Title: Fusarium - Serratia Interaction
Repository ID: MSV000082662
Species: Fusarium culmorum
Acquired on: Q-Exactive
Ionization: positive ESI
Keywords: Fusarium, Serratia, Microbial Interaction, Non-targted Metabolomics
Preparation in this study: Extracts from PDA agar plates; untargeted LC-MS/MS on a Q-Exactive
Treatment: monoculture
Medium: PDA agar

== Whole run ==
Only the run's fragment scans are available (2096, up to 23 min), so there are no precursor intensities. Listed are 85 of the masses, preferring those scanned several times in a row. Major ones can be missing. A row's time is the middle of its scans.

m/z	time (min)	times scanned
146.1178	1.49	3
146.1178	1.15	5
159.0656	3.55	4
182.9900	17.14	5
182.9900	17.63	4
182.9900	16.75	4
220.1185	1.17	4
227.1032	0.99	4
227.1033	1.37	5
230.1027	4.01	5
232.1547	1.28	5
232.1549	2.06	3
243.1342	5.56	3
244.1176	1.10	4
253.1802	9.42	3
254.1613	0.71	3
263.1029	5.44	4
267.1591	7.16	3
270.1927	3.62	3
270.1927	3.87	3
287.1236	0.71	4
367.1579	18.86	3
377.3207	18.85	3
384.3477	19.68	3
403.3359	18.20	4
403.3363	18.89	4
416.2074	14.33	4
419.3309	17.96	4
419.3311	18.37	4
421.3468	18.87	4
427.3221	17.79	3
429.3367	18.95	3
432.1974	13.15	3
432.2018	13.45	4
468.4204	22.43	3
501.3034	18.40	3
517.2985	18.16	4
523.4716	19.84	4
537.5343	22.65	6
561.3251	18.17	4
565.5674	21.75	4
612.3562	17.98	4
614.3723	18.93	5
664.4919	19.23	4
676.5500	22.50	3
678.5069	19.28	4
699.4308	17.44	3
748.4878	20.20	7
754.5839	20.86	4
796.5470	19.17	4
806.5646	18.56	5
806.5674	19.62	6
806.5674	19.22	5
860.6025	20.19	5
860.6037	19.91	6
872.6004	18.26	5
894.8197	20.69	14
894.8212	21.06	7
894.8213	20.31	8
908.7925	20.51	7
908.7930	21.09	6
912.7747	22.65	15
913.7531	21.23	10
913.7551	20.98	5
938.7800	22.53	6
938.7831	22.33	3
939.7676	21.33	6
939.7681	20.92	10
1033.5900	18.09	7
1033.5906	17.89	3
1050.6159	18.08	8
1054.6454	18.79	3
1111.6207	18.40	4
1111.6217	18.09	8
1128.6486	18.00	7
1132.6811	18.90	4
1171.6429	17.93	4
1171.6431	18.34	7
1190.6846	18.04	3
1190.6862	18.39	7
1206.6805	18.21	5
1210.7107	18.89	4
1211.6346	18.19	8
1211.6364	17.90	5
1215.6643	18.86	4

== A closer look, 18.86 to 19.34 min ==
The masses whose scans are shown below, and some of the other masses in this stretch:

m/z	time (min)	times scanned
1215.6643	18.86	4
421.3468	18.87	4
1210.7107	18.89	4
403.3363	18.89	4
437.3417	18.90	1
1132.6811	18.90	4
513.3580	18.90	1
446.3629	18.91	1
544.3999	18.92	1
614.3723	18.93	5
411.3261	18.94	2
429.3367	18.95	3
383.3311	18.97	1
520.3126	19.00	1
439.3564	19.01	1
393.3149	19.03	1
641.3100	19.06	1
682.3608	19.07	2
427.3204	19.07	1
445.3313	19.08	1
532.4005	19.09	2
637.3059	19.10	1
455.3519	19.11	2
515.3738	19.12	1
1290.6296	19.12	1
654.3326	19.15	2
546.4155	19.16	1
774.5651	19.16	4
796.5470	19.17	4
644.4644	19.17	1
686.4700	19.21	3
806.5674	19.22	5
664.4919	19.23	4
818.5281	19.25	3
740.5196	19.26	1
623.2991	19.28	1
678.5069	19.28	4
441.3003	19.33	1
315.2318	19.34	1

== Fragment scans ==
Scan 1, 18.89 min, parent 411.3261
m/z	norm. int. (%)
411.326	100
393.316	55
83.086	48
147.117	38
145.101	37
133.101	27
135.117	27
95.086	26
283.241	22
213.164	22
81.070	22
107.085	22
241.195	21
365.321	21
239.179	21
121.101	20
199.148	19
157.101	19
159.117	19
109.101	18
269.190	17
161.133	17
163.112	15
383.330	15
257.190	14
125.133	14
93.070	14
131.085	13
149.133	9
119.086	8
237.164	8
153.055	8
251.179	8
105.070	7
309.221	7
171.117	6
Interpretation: The ion is C28H43O2+.
Peaks: m/z 411.326 precursor | m/z 393.316 C28H41O+ (H2O lost) | m/z 383.330 C27H43O+ (CO lost) | m/z 365.321 C27H41+ (CH2O2 lost) | m/z 309.221 C22H29O+ | m/z 283.241 C21H31+ | m/z 269.190 C19H25O+ | m/z 257.190 C18H25O+ | m/z 251.179 C19H23+ | m/z 241.195 C18H25+ | m/z 239.179 C18H23+ | m/z 237.164 C18H21+ | m/z 213.164 C16H21+ | m/z 199.148 C15H19+ | m/z 171.117 C13H15+ | m/z 163.112 C11H15O+ | m/z 161.133 C12H17+ | m/z 159.117 C12H15+ | m/z 157.101 C12H13+ | m/z 149.133 C11H17+ | m/z 147.117 C11H15+ | m/z 145.101 C11H13+ | m/z 135.117 C10H15+ | m/z 133.101 C10H13+ | m/z 131.085 C10H11+ | m/z 125.133 C9H17+ | m/z 121.101 C9H13+ | m/z 119.086 C9H11+ | m/z 109.101 C8H13+ | m/z 107.085 C8H11+ | m/z 105.070 C8H9+ | m/z 95.086 C7H11+ | m/z 93.070 C7H9+ | m/z 83.086 C6H11+ | m/z 81.070 C6H9+

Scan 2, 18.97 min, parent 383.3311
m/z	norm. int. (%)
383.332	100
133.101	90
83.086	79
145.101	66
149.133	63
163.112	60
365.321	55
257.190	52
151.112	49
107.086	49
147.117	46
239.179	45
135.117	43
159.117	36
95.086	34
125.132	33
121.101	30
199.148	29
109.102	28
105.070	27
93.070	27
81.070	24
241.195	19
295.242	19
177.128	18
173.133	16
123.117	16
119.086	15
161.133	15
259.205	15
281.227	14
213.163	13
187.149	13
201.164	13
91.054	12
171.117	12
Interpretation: The ion is C27H43O+.
Peaks: m/z 383.332 precursor | m/z 365.321 C27H41+ (H2O lost) | m/z 295.242 C22H31+ (C5H12O lost) | m/z 281.227 C21H29+ | m/z 259.205 C18H27O+ | m/z 257.190 C18H25O+ | m/z 241.195 C18H25+ | m/z 239.179 C18H23+ | m/z 213.163 C16H21+ | m/z 201.164 C15H21+ | m/z 199.148 C15H19+ | m/z 187.149 C14H19+ | m/z 177.128 C12H17O+ | m/z 173.133 C13H17+ | m/z 171.117 C13H15+ | m/z 163.112 C11H15O+ | m/z 161.133 C12H17+ | m/z 159.117 C12H15+ | m/z 151.112 C10H15O+ | m/z 149.133 C11H17+ | m/z 147.117 C11H15+ | m/z 145.101 C11H13+ | m/z 135.117 C10H15+ | m/z 133.101 C10H13+ | m/z 125.132 C9H17+ | m/z 123.117 C9H15+ | m/z 121.101 C9H13+ | m/z 119.086 C9H11+ | m/z 109.102 C8H13+ | m/z 107.086 C8H11+ | m/z 105.070 C8H9+ | m/z 95.086 C7H11+ | m/z 93.070 C7H9+ | m/z 91.054 C7H7+ | m/z 83.086 C6H11+ | m/z 81.070 C6H9+

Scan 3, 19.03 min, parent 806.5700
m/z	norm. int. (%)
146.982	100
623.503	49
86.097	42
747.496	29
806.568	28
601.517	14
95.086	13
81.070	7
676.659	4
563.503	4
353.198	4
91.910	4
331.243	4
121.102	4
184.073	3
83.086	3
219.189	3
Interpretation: Likely formula C44H82NO8P ([M+Na]+, ion C44H82NNaO8P+). Likely class: Glycerophospholipids.
Peaks: m/z 806.568 precursor | m/z 747.496 C41H73NaO8P+ (C3H9N lost) | m/z 601.517 C37H70NaO4+ | m/z 146.982 C2H5NaO4P+ | m/z 95.086 C7H11+ | m/z 86.097 C5H12N+ | m/z 81.070 C6H9+

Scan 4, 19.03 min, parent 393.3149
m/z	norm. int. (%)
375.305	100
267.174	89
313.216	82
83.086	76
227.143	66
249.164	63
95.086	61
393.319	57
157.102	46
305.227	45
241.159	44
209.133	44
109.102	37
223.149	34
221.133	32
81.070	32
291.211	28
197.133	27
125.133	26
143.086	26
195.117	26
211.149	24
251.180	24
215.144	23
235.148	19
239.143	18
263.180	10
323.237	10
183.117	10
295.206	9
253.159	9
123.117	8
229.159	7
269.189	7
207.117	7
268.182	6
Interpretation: Neutral losses: H2O to 375.305. By mass alone: 157.102 C12H13+, 143.086 C11H11+, 125.133 C9H17+, 123.117 C9H15+, 109.102 C8H13+, 95.086 C7H11+, 83.086 C6H11+, 81.070 C6H9+.

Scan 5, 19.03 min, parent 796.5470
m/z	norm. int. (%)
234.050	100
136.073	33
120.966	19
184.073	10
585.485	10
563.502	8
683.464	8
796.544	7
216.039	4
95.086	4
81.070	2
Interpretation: Ion formula probably C42H80NNaO9P+.
Peaks: m/z 796.544 precursor | m/z 585.485 C36H66NaO4+ | m/z 234.050 C6H14NNaO5P+ | m/z 216.039 C6H12NNaO4P+ | m/z 136.073 C6H11NNaO+

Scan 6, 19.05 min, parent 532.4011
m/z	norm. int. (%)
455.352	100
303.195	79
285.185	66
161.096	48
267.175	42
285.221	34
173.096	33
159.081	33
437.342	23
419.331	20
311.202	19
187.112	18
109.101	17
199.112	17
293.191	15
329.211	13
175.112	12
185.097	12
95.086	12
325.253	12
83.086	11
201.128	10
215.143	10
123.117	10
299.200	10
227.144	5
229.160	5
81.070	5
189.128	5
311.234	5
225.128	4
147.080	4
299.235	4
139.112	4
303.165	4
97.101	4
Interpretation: Ion formula probably C32H54NO5+.
Peaks: m/z 455.352 C30H47O3+ (C2H7NO2 lost) | m/z 437.342 C30H45O2+ | m/z 419.331 C30H43O+ | m/z 329.211 C21H29O3+ | m/z 325.253 C23H33O+ | m/z 303.195 C19H27O3+ | m/z 299.200 C20H27O2+ | m/z 285.221 C20H29O+ | m/z 285.185 C19H25O2+ | m/z 267.175 C19H23O+ | m/z 229.160 C16H21O+ | m/z 227.144 C16H19O+ | m/z 225.128 C16H17O+ | m/z 215.143 C15H19O+ | m/z 201.128 C14H17O+ | m/z 199.112 C14H15O+ | m/z 189.128 C13H17O+ | m/z 187.112 C13H15O+ | m/z 185.097 C13H13O+ | m/z 175.112 C12H15O+ | m/z 173.096 C12H13O+ | m/z 161.096 C11H13O+ | m/z 159.081 C11H11O+ | m/z 147.080 C10H11O+ | m/z 139.112 C9H15O+ | m/z 123.117 C9H15+ | m/z 109.101 C8H13+ | m/z 95.086 C7H11+ | m/z 83.086 C6H11+ | m/z 81.070 C6H9+

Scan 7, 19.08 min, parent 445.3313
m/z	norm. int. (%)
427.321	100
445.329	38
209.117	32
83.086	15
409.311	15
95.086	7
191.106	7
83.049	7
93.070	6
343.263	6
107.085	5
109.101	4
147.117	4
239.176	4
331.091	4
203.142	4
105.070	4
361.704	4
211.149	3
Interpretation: The ion is C28H45O4+.
Peaks: m/z 445.329 precursor | m/z 427.321 C28H43O3+ (H2O lost) | m/z 409.311 C28H41O2+ (2 H2O lost) | m/z 343.263 C23H35O2+ | m/z 209.117 C12H17O3+ | m/z 191.106 C12H15O2+ | m/z 147.117 C11H15+ | m/z 109.101 C8H13+ | m/z 107.085 C8H11+ | m/z 95.086 C7H11+ | m/z 93.070 C7H9+ | m/z 83.086 C6H11+ | m/z 83.049 C5H7O+

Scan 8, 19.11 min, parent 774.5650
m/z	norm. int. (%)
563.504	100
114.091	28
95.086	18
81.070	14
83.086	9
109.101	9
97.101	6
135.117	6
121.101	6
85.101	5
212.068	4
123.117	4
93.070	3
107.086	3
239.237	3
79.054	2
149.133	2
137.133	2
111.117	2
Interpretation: [M+H]+ of C42H80NO9P; a weak lead is CCCCCCCCC=CCCCCCCCC(=O)OC(COC(=O)CCCCCCCCCCCC)COP(=O)(O)OCCNC(=O)CCCCC or something close to it.
Peaks: m/z 563.504 C36H67O4+ | m/z 212.068 C6H15NO5P+ | m/z 135.117 C10H15+ | m/z 121.101 C9H13+ | m/z 114.091 C6H12NO+ | m/z 109.101 C8H13+ | m/z 97.101 C7H13+ | m/z 95.086 C7H11+ | m/z 85.101 C6H13+ | m/z 83.086 C6H11+ | m/z 81.070 C6H9+

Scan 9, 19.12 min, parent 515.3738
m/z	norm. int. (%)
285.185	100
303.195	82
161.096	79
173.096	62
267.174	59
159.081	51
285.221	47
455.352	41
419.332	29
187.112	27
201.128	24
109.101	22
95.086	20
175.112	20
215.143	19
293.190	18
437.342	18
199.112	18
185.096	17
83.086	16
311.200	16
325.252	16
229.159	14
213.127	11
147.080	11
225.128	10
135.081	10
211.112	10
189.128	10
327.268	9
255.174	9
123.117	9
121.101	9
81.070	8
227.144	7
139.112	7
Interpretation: The ion is C32H51O5+.
Peaks: m/z 455.352 C30H47O3+ (C2H4O2 lost) | m/z 437.342 C30H45O2+ (C2H6O3 lost) | m/z 419.332 C30H43O+ | m/z 327.268 C23H35O+ | m/z 325.252 C23H33O+ | m/z 311.200 C21H27O2+ | m/z 303.195 C19H27O3+ | m/z 285.221 C20H29O+ | m/z 285.185 C19H25O2+ | m/z 267.174 C19H23O+ | m/z 255.174 C18H23O+ | m/z 229.159 C16H21O+ | m/z 227.144 C16H19O+ | m/z 225.128 C16H17O+ | m/z 215.143 C15H19O+ | m/z 213.127 C15H17O+ | m/z 211.112 C15H15O+ | m/z 201.128 C14H17O+ | m/z 199.112 C14H15O+ | m/z 189.128 C13H17O+ | m/z 187.112 C13H15O+ | m/z 185.096 C13H13O+ | m/z 175.112 C12H15O+ | m/z 173.096 C12H13O+ | m/z 161.096 C11H13O+ | m/z 159.081 C11H11O+ | m/z 147.080 C10H11O+ | m/z 139.112 C9H15O+ | m/z 135.081 C9H11O+ | m/z 123.117 C9H15+ | m/z 121.101 C9H13+ | m/z 109.101 C8H13+ | m/z 95.086 C7H11+ | m/z 83.086 C6H11+ | m/z 81.070 C6H9+

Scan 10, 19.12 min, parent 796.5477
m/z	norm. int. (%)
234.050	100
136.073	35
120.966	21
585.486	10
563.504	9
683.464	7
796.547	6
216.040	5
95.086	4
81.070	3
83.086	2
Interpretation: Ion formula probably C42H80NNaO9P+.
Peaks: m/z 796.547 precursor | m/z 234.050 C6H14NNaO5P+ | m/z 216.040 C6H12NNaO4P+ | m/z 136.073 C6H11NNaO+

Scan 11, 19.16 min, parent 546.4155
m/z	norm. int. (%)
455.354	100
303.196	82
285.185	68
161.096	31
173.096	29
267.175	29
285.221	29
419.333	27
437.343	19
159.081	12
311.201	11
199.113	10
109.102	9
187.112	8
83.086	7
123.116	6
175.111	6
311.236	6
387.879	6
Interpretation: Ion formula probably C33H56NO5+.
Peaks: m/z 455.354 C30H47O3+ (C3H9NO2 lost) | m/z 437.343 C30H45O2+ | m/z 419.333 C30H43O+ | m/z 311.236 C22H31O+ | m/z 303.196 C19H27O3+ | m/z 285.221 C20H29O+ | m/z 285.185 C19H25O2+ | m/z 267.175 C19H23O+ | m/z 199.113 C14H15O+ | m/z 187.112 C13H15O+ | m/z 175.111 C12H15O+ | m/z 173.096 C12H13O+ | m/z 161.096 C11H13O+ | m/z 159.081 C11H11O+ | m/z 123.116 C9H15+ | m/z 109.102 C8H13+ | m/z 83.086 C6H11+

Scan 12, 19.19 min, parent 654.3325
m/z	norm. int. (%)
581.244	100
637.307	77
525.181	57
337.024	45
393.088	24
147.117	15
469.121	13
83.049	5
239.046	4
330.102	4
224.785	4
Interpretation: Tentatively CC(C)(C)c1ccc(OP2(=O)OCC3(CO2)COP(=O)(Oc2ccc(C(C)(C)C)cc2C(C)(C)C)OC3)c(C(C)(C)C)c1 (C33H50O8P2, [M+NH4]+). Likely class: Organic phosphoric acids and derivatives.
Structure candidates for C33H50O8P2 [M+NH4]+, most likely first: 66% CC(C)(C)c1ccc(OP2(=O)OCC3(CO2)COP(=O)(Oc2ccc(C(C)(C)C)cc2C(C)(C)C)OC3)c(C(C)(C)C)c1 | 34% other
Peaks: m/z 637.307 C33H51O8P2+ (NH3 lost) | m/z 581.244 C29H43O8P2+ (C4H11N lost) | m/z 525.181 C25H35O8P2+ | m/z 393.088 C15H23O8P2+ | m/z 337.024 C11H15O8P2+ | m/z 239.046 C11H12O4P+ | m/z 147.117 C11H15+ | m/z 83.049 C5H7O+

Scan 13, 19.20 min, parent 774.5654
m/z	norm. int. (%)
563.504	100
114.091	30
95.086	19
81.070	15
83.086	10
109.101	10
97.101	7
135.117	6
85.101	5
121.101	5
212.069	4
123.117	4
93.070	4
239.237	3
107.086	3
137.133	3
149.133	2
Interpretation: [M+H]+ of C42H80NO9P; a weak lead is CCCCCCCCC=CCCCCCCCC(=O)OC(COC(=O)CCCCCCCCCCCC)COP(=O)(O)OCCNC(=O)CCCCC or something close to it.
Peaks: m/z 563.504 C36H67O4+ | m/z 135.117 C10H15+ | m/z 121.101 C9H13+ | m/z 114.091 C6H12NO+ | m/z 109.101 C8H13+ | m/z 97.101 C7H13+ | m/z 95.086 C7H11+ | m/z 85.101 C6H13+ | m/z 83.086 C6H11+ | m/z 81.070 C6H9+

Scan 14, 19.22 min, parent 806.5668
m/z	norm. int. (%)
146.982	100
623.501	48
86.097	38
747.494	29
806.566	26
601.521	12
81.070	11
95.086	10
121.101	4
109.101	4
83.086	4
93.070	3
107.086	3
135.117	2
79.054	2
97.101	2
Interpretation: Likely formula C44H82NO8P ([M+Na]+, ion C44H82NNaO8P+). Likely class: Glycerophospholipids.
Peaks: m/z 806.566 precursor | m/z 747.494 C41H73NaO8P+ (C3H9N lost) | m/z 601.521 C39H69O4+ | m/z 146.982 C2H5NaO4P+ | m/z 121.101 C9H13+ | m/z 109.101 C8H13+ | m/z 95.086 C7H11+ | m/z 86.097 C5H12N+ | m/z 81.070 C6H9+

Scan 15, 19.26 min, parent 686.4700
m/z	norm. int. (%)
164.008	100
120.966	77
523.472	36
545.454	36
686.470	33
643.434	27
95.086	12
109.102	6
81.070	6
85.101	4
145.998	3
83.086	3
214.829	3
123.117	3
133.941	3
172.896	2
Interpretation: Likely formula C35H70NO8P ([M+Na]+, ion C35H70NNaO8P+). Likely class: Glycerophospholipids.
Peaks: m/z 686.470 precursor | m/z 643.434 C33H65NaO8P+ (C2H5N lost) | m/z 545.454 C33H62NaO4+ | m/z 164.008 C2H8NNaO4P+ | m/z 109.102 C8H13+ | m/z 95.086 C7H11+ | m/z 85.101 C6H13+ | m/z 81.070 C6H9+

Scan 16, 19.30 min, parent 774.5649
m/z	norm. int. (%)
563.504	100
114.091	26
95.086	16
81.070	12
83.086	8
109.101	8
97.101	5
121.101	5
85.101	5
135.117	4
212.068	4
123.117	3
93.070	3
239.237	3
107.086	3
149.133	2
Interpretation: [M+H]+ of C42H80NO9P; a weak lead is CCCCCCCCC=CCCCCCCCC(=O)OC(COC(=O)CCCCCCCCCCCC)COP(=O)(O)OCCNC(=O)CCCCC or something close to it.
Peaks: m/z 563.504 C36H67O4+ | m/z 212.068 C6H15NO5P+ | m/z 135.117 C10H15+ | m/z 121.101 C9H13+ | m/z 114.091 C6H12NO+ | m/z 109.101 C8H13+ | m/z 97.101 C7H13+ | m/z 95.086 C7H11+ | m/z 85.101 C6H13+ | m/z 83.086 C6H11+ | m/z 81.070 C6H9+

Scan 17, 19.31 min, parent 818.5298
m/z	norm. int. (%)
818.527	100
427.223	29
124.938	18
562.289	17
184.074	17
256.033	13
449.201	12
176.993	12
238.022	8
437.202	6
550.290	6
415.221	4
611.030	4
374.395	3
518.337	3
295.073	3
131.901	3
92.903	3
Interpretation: Tentatively the lipid PC 36:5;O (C44H78NO9P, [M+Na]+). This ion alone may not settle the call.
Peaks: m/z 818.527 precursor | m/z 562.289 C28H46NNaO7P+ | m/z 550.290 C27H46NNaO7P+ | m/z 518.337 C28H50NNaO4P+ | m/z 176.993 C3H7NaO5P+

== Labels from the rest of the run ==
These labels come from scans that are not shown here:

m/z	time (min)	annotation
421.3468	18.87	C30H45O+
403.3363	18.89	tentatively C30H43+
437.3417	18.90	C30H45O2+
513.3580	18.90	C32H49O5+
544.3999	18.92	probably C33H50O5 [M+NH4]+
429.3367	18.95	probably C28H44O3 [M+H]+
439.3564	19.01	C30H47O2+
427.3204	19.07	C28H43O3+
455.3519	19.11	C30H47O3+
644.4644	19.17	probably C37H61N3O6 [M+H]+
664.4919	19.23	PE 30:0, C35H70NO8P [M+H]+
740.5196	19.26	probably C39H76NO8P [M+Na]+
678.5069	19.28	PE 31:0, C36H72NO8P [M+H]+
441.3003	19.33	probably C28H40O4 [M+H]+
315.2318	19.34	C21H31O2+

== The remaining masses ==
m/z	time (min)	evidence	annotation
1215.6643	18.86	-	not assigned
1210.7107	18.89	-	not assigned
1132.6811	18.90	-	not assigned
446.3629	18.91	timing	probably [M+NH4]+ of the molecule that gives 429.3367 (C28H44O3)
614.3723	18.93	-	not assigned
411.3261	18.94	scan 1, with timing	probably [M+H-H2O]+ of the molecule that gives 429.3367 (C28H44O3)
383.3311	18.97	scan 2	C27H43O+
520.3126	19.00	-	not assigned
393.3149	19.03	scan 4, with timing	probably [M+H-2H2O]+ of the molecule that gives 429.3367 (C28H44O3)
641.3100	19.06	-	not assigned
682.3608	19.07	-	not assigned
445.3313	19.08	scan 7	C28H45O4+
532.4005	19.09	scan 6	tentatively C32H54NO5+
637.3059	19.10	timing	probably [M+H]+ of the molecule that gives 654.3326 (C33H50O8P2), usually a lab contaminant
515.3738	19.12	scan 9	C32H51O5+
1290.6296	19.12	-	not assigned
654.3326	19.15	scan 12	tentatively CC(C)(C)c1ccc(OP2(=O)OCC3(CO2)COP(=O)(Oc2ccc(C(C)(C)C)cc2C(C)(C)C)OC3)c(C(C)(C)C)c1, C33H50O8P2 [M+NH4]+, usually a lab contaminant
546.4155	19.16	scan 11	tentatively C33H56NO5+
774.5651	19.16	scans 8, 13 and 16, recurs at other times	tentatively CCCCCCCCC=CCCCCCCCC(=O)OC(COC(=O)CCCCCCCCCCCC)COP(=O)(O)OCCNC(=O)CCCCC or an isomer, C42H80NO9P [M+H]+ (perhaps background, or a peak's tail)
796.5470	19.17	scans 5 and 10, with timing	tentatively C42H80NNaO9P+, though it may just be [M+H]+ of the molecule that gives 818.5281 (tentatively PC 36:5;O)
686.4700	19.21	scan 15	probably C35H70NO8P [M+Na]+
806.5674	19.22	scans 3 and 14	probably C44H82NO8P [M+Na]+
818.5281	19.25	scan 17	tentatively PC 36:5;O, C44H78NO9P [M+Na]+
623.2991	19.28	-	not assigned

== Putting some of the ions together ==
- At 18.95 min, 4 masses probably come from one molecule, C28H44O3: 429.3367 [M+H]+, 446.3629 [M+NH4]+, 411.3261 [M+H-H2O]+ and 393.3149 [M+H-2H2O]+.
- At 19.15 min, 2 masses probably come from one molecule, tentatively CC(C)(C)c1ccc(OP2(=O)OCC3(CO2)COP(=O)(Oc2ccc(C(C)(C)C)cc2C(C)(C)C)OC3)c(C(C)(C)C)c1 (C33H50O8P2), usually a lab contaminant: 654.3326 [M+NH4]+ and 637.3059 [M+H]+.